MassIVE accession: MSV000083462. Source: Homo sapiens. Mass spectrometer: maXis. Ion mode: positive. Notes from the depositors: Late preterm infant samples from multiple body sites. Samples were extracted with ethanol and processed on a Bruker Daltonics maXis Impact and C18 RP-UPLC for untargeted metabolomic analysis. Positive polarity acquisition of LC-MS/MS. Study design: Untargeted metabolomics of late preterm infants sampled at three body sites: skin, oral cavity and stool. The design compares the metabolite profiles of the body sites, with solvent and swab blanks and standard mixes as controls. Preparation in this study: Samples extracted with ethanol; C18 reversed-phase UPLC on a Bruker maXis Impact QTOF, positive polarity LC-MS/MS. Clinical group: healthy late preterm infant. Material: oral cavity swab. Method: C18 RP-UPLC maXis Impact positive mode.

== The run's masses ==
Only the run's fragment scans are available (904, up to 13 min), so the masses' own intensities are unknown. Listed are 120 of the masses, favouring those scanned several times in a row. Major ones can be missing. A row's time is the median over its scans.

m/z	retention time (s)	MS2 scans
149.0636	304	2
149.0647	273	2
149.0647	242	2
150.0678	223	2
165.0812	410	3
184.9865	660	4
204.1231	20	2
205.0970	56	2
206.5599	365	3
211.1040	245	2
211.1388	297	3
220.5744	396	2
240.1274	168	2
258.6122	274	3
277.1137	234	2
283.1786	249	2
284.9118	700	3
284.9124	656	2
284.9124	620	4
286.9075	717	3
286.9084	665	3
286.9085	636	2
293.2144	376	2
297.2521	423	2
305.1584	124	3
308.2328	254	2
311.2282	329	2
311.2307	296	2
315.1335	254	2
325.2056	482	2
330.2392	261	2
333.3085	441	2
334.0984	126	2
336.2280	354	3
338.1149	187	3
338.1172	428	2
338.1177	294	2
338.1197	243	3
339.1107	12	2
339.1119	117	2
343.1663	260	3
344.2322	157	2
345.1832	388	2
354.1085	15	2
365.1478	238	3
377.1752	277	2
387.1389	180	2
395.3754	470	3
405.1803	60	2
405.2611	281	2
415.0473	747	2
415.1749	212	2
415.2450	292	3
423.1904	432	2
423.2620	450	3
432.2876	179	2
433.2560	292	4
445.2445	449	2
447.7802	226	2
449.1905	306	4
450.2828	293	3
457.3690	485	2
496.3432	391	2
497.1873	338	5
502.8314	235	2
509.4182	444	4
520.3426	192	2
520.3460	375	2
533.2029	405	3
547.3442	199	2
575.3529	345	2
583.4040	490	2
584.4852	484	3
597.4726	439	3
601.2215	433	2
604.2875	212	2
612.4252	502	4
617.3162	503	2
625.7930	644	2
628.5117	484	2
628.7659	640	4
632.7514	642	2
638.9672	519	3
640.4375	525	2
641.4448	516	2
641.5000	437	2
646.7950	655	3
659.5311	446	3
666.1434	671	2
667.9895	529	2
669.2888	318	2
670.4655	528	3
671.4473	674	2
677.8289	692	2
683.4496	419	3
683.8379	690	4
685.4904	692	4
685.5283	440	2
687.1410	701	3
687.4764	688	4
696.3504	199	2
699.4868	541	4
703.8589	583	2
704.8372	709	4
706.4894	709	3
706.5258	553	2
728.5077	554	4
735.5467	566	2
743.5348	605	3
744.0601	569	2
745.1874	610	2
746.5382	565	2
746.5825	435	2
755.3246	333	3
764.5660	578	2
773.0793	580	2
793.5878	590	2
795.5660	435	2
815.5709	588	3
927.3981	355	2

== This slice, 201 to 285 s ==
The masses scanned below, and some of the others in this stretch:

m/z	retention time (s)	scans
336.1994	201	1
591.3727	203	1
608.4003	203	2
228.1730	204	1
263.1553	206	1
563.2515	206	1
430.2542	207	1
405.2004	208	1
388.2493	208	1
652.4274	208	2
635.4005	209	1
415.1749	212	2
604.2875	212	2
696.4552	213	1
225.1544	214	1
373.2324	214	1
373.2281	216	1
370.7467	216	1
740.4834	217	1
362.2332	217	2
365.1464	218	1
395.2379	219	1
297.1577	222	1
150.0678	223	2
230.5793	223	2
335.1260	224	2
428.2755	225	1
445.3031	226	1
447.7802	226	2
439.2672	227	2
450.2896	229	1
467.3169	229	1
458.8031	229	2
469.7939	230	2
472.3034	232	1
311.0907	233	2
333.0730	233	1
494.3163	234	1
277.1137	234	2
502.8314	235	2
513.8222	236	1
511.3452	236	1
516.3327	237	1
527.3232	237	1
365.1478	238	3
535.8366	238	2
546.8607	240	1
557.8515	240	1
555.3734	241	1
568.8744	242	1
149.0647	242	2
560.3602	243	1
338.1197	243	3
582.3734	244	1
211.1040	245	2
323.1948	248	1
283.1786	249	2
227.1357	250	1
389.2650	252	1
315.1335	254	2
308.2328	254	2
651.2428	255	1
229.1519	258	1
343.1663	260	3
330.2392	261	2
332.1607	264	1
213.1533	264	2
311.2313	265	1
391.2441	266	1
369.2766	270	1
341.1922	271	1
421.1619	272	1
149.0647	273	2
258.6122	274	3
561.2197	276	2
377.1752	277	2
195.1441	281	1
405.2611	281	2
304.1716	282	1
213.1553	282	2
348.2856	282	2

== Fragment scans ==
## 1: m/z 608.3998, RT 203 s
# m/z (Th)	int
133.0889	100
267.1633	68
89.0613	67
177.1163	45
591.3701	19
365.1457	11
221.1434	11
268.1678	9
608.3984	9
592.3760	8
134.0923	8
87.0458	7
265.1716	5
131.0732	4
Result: Losses from the precursor: NH3 to 591.3701. Fragments with one fitting formula: 89.0613 C4H9O2+, 87.0458 C4H7O2+. Possible markers: 89.0613 (polyethylene glycol unit).

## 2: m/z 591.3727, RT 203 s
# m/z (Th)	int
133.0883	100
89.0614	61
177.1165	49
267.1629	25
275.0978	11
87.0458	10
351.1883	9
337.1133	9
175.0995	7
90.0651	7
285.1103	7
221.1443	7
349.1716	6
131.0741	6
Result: Fragments with one fitting formula: 89.0614 C4H9O2+, 87.0458 C4H7O2+. Possible markers: 89.0614 (polyethylene glycol unit).

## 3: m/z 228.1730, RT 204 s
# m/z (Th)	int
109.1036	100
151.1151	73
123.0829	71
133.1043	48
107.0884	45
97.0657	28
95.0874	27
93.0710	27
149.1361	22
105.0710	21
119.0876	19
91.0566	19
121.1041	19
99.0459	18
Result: Fragments with one fitting formula: 99.0459 C5H7O2+, 95.0874 C7H11+, 93.0710 C7H9+.

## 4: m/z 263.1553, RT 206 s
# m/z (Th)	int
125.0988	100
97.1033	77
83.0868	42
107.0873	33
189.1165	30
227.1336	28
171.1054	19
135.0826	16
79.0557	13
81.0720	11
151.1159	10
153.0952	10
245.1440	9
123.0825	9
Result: Losses from the precursor: 2 H2O to 227.1336. Fragments with one fitting formula: 107.0873 C8H11+, 83.0868 C6H11+, 79.0557 C6H7+.

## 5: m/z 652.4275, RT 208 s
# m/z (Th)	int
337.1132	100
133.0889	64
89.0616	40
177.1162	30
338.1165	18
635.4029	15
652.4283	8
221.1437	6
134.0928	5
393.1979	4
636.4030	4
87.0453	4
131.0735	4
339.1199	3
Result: Losses from the precursor: NH3 to 635.4029. Fragments with one fitting formula: 89.0616 C4H9O2+. Possible markers: 89.0616 (polyethylene glycol unit).

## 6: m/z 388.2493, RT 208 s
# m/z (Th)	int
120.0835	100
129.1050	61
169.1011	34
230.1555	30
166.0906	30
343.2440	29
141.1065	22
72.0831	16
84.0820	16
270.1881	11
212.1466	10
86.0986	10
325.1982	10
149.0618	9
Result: Fragments with one fitting formula: 84.0820 C5H10N+. Possible markers: 84.0820 (lysine or pipecolate immonium).

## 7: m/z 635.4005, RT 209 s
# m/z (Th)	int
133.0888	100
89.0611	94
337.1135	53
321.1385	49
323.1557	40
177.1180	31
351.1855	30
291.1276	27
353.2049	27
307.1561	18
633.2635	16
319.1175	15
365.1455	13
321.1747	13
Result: Fragments with one fitting formula: 89.0611 C4H9O2+. Possible markers: 89.0611 (polyethylene glycol unit).

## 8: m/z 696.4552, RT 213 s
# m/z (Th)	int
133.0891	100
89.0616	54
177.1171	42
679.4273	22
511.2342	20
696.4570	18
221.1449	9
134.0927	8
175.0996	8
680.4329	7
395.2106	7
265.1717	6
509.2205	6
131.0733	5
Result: Losses from the precursor: NH3 to 679.4273. Fragments with one fitting formula: 89.0616 C4H9O2+. Possible markers: 89.0616 (polyethylene glycol unit).

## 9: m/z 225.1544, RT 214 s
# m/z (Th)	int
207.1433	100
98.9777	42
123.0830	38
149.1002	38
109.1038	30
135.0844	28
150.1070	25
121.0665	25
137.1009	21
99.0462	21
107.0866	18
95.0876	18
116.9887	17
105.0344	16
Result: Losses from the precursor: H2O to 207.1433.

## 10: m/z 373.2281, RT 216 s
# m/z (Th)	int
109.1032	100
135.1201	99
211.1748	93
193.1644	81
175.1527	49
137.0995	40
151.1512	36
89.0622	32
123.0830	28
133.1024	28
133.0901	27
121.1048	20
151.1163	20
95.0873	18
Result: Losses from the precursor: C6H10O5 to 211.1748, C6H12O6 to 193.1644. Fragments with one fitting formula: 95.0873 C7H11+.

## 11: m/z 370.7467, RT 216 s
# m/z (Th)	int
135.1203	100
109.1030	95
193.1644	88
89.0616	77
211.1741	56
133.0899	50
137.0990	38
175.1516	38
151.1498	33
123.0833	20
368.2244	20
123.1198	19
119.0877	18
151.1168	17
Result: Fragments with one fitting formula: 151.1498 C11H19+, 109.1030 C8H13+, 89.0616 C4H9O2+. Possible markers: 89.0616 (polyethylene glycol unit).

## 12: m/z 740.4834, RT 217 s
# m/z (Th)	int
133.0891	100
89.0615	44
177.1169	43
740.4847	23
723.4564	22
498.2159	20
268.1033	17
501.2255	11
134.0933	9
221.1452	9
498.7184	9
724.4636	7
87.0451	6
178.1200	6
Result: Losses from the precursor: NH3 to 723.4564. Fragments with one fitting formula: 89.0615 C4H9O2+, 87.0451 C4H7O2+. Possible markers: 89.0615 (polyethylene glycol unit).

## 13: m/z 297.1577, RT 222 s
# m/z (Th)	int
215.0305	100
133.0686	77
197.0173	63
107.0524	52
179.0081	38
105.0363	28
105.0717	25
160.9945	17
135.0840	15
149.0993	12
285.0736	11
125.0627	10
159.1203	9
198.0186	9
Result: Tentative composition C18H21N2O2+. A better scan would help confirm this. Some main peaks are unassigned, so the spectrum may be mixed.

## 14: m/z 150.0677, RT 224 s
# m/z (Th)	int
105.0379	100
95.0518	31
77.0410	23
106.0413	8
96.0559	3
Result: Tentative composition C7H8N3O+. A better scan would help confirm this. Some main peaks are unassigned, so the spectrum may be mixed.

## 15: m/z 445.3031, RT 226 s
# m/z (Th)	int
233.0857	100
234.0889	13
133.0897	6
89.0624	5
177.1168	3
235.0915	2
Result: Likely formula C21H40N4O6 ([M+H]+, ion C21H41N4O6+). A better scan would help confirm this. Confidence 0.82.
Assigned peaks: m/z 233.0857 C7H13N4O5+

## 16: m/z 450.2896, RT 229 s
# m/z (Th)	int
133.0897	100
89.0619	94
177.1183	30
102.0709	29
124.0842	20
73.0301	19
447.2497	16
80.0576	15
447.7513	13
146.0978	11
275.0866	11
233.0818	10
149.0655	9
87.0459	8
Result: Fragments with one fitting formula: 87.0459 C4H7O2+, 73.0301 C3H5O2+.

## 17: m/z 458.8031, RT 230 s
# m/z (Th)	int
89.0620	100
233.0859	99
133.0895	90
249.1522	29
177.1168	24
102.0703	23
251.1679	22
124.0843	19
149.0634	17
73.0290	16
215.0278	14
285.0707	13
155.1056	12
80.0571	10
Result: Fragments with one fitting formula: 73.0290 C3H5O2+.

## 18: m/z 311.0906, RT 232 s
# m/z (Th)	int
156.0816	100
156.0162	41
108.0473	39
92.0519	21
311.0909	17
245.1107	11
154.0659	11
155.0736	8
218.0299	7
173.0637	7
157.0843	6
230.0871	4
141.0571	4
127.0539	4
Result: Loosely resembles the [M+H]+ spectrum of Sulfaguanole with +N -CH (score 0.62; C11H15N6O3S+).

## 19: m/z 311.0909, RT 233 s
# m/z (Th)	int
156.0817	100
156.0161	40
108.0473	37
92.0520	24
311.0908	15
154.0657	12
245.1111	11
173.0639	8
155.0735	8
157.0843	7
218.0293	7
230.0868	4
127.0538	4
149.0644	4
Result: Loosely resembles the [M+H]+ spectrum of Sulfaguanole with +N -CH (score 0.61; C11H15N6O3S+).

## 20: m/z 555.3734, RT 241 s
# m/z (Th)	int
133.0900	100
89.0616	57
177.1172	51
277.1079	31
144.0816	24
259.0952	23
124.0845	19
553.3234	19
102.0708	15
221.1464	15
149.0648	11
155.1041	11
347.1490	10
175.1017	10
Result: Fragments with one fitting formula: 89.0616 C4H9O2+. Possible markers: 89.0616 (polyethylene glycol unit).

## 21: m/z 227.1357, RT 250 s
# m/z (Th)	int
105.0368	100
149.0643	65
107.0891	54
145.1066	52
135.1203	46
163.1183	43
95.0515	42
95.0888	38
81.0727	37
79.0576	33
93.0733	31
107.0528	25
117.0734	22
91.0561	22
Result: Losses from the precursor: CH2O2 + H2O to 163.1183.

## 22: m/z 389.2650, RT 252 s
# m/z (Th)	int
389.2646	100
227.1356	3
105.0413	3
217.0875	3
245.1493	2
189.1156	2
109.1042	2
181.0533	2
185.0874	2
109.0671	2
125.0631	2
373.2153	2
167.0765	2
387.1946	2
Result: Tentative composition C24H37O4+. A better scan would help confirm this.

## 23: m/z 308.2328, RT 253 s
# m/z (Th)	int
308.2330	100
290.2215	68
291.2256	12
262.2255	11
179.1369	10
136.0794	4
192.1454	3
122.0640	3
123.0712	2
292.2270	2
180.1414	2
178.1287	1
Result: Losses from the precursor: H2O to 290.2215, CH2O2 to 262.2255. Candidate ion formulas, none certain: C17H30N3O2+ 0.63. If right, neutral C17H29N3O2, [M+H]+. If C17H30N3O2+: assigned ions: 290.2215 C17H28N3O+, 262.2255 C16H28N3+.

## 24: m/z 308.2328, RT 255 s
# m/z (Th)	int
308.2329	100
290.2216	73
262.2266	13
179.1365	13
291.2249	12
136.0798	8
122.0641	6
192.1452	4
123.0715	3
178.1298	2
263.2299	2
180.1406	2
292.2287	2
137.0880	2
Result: Losses from the precursor: H2O to 290.2216, CH2O2 to 262.2266. Candidate ion formulas, none certain: C17H30N3O2+ 0.60. If right, neutral C17H29N3O2, [M+H]+. If C17H30N3O2+: peaks explained: 290.2216 C17H28N3O+, 262.2266 C16H28N3+.

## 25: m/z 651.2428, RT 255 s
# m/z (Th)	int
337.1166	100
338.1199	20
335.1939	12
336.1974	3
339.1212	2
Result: Tentative composition C34H36N4NaO8+. Confidence 0.64.

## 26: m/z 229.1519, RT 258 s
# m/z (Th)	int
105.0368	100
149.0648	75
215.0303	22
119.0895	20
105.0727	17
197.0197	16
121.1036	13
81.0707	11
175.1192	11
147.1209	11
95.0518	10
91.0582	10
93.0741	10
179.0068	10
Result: Losses from the precursor: 3 H2O to 175.1192.

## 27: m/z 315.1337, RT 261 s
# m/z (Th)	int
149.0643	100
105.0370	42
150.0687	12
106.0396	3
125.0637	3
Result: Tentative composition C17H19N2O4+. A better scan would help confirm this. Some main peaks are unassigned, so the spectrum may be mixed.

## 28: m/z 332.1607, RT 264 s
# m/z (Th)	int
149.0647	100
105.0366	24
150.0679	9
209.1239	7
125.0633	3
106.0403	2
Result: Tentative composition C16H27ClNO4+. A better scan would help confirm this. Some main peaks are unassigned, so the spectrum may be mixed.

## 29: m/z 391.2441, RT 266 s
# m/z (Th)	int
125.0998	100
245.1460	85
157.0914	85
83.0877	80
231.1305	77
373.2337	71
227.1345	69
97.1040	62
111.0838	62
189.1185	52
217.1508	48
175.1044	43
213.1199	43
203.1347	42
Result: Tentative composition C21H36NaO5+. Another ion of the same compound would help confirm this. Some main peaks are unassigned, so the spectrum may be mixed.

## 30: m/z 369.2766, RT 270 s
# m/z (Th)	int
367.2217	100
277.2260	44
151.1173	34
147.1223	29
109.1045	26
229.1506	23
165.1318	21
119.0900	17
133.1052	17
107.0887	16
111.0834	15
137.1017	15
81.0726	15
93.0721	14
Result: Unassigned.

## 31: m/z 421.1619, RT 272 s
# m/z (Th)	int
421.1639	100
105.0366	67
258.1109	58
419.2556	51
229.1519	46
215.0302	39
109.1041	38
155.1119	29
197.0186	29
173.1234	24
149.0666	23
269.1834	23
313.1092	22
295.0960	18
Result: Tentative composition C23H26NaO6+. Another ion of the same compound would help confirm this. Some main peaks are unassigned, so the spectrum may be mixed.

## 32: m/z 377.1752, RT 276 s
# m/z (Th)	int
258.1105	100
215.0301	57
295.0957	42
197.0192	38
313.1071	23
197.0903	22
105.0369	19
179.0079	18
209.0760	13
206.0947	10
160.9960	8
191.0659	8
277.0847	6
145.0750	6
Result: Candidate ion formulas, none certain: C16H29N2O6S+ 0.14.

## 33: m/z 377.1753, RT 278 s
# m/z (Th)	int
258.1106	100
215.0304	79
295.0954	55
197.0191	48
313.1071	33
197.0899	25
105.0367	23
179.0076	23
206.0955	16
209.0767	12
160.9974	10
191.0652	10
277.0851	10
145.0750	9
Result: Candidate ion formulas, none certain: C16H29N2O6S+ 0.13.

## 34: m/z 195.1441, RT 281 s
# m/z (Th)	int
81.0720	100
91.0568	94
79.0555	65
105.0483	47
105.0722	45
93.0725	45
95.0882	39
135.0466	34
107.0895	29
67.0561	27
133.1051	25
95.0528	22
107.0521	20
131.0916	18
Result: Unassigned.

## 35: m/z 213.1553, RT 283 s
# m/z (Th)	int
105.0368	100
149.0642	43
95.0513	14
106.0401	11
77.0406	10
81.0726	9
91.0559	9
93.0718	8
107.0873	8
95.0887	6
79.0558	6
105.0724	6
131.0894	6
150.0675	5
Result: Unknown.

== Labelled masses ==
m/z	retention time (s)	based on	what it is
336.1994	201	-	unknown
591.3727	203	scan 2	unknown
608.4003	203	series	likely a PEG-type polymer or detergent, one of a series with steps of C2H4O
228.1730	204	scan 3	unknown
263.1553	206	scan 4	unknown
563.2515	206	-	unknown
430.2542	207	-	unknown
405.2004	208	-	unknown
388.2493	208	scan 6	unknown
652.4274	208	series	likely a PEG-type polymer or detergent, one of a series with steps of C2H4O
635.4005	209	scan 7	unknown
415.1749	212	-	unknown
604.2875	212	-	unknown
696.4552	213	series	likely a PEG-type polymer or detergent, one of a series with steps of C2H4O
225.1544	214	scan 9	unknown
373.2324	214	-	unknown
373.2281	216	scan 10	unknown
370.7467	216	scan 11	unknown
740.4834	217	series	likely a PEG-type polymer or detergent, one of a series with steps of C2H4O
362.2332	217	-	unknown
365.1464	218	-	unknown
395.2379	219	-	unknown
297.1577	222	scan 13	tentatively C18H21N2O2+ (the spectrum may be mixed)
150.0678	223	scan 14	tentatively C7H8N3O+ (the spectrum may be mixed)
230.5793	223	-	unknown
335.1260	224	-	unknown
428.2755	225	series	likely a PEG-type polymer or detergent, one of a series with steps of C2H4O
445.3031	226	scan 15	probably C21H40N4O6 [M+H]+
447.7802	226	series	likely a PEG-type polymer or detergent, one of a series with steps of C2H4O
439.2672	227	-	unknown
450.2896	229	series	likely a PEG-type polymer or detergent, one of a series with steps of C2H4O
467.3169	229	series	likely a PEG-type polymer or detergent, one of a series with steps of C2H4O
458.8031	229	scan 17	unknown
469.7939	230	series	likely a PEG-type polymer or detergent, one of a series with steps of C2H4O
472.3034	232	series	likely a PEG-type polymer or detergent, one of a series with steps of C2H4O
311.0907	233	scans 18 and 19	unknown
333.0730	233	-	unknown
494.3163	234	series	likely a PEG-type polymer or detergent, one of a series with steps of C2H4O
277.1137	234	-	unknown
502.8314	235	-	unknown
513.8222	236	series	likely a PEG-type polymer or detergent, one of a series with steps of C2H4O
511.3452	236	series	likely a PEG-type polymer or detergent, one of a series with steps of C2H4O
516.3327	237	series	likely a PEG-type polymer or detergent, one of a series with steps of C2H4O
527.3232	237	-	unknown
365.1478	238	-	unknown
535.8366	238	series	likely a PEG-type polymer or detergent, one of a series with steps of C2H4O
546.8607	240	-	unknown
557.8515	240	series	likely a PEG-type polymer or detergent, one of a series with steps of C2H4O
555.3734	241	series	likely a PEG-type polymer or detergent, one of a series with steps of C2H4O
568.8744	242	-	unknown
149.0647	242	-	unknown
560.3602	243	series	likely a PEG-type polymer or detergent, one of a series with steps of C2H4O
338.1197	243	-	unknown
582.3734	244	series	likely a PEG-type polymer or detergent, one of a series with steps of C2H4O
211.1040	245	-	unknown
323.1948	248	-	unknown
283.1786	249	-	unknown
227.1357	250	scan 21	unknown
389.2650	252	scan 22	tentatively C24H37O4+
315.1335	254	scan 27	tentatively C17H19N2O4+ (the spectrum may be mixed)
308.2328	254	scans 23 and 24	unknown
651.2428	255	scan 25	tentatively C34H36N4NaO8+
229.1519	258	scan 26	unknown
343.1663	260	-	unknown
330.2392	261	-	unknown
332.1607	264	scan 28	tentatively C16H27ClNO4+ (the spectrum may be mixed)
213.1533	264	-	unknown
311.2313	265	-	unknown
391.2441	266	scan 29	tentatively C21H36NaO5+ (the spectrum may be mixed)
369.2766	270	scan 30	unknown
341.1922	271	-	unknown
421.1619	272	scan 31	tentatively C23H26NaO6+ (the spectrum may be mixed)
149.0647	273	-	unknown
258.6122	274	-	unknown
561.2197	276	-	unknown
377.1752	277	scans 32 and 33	unknown
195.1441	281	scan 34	unknown
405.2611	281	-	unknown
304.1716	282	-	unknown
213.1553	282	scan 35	unknown
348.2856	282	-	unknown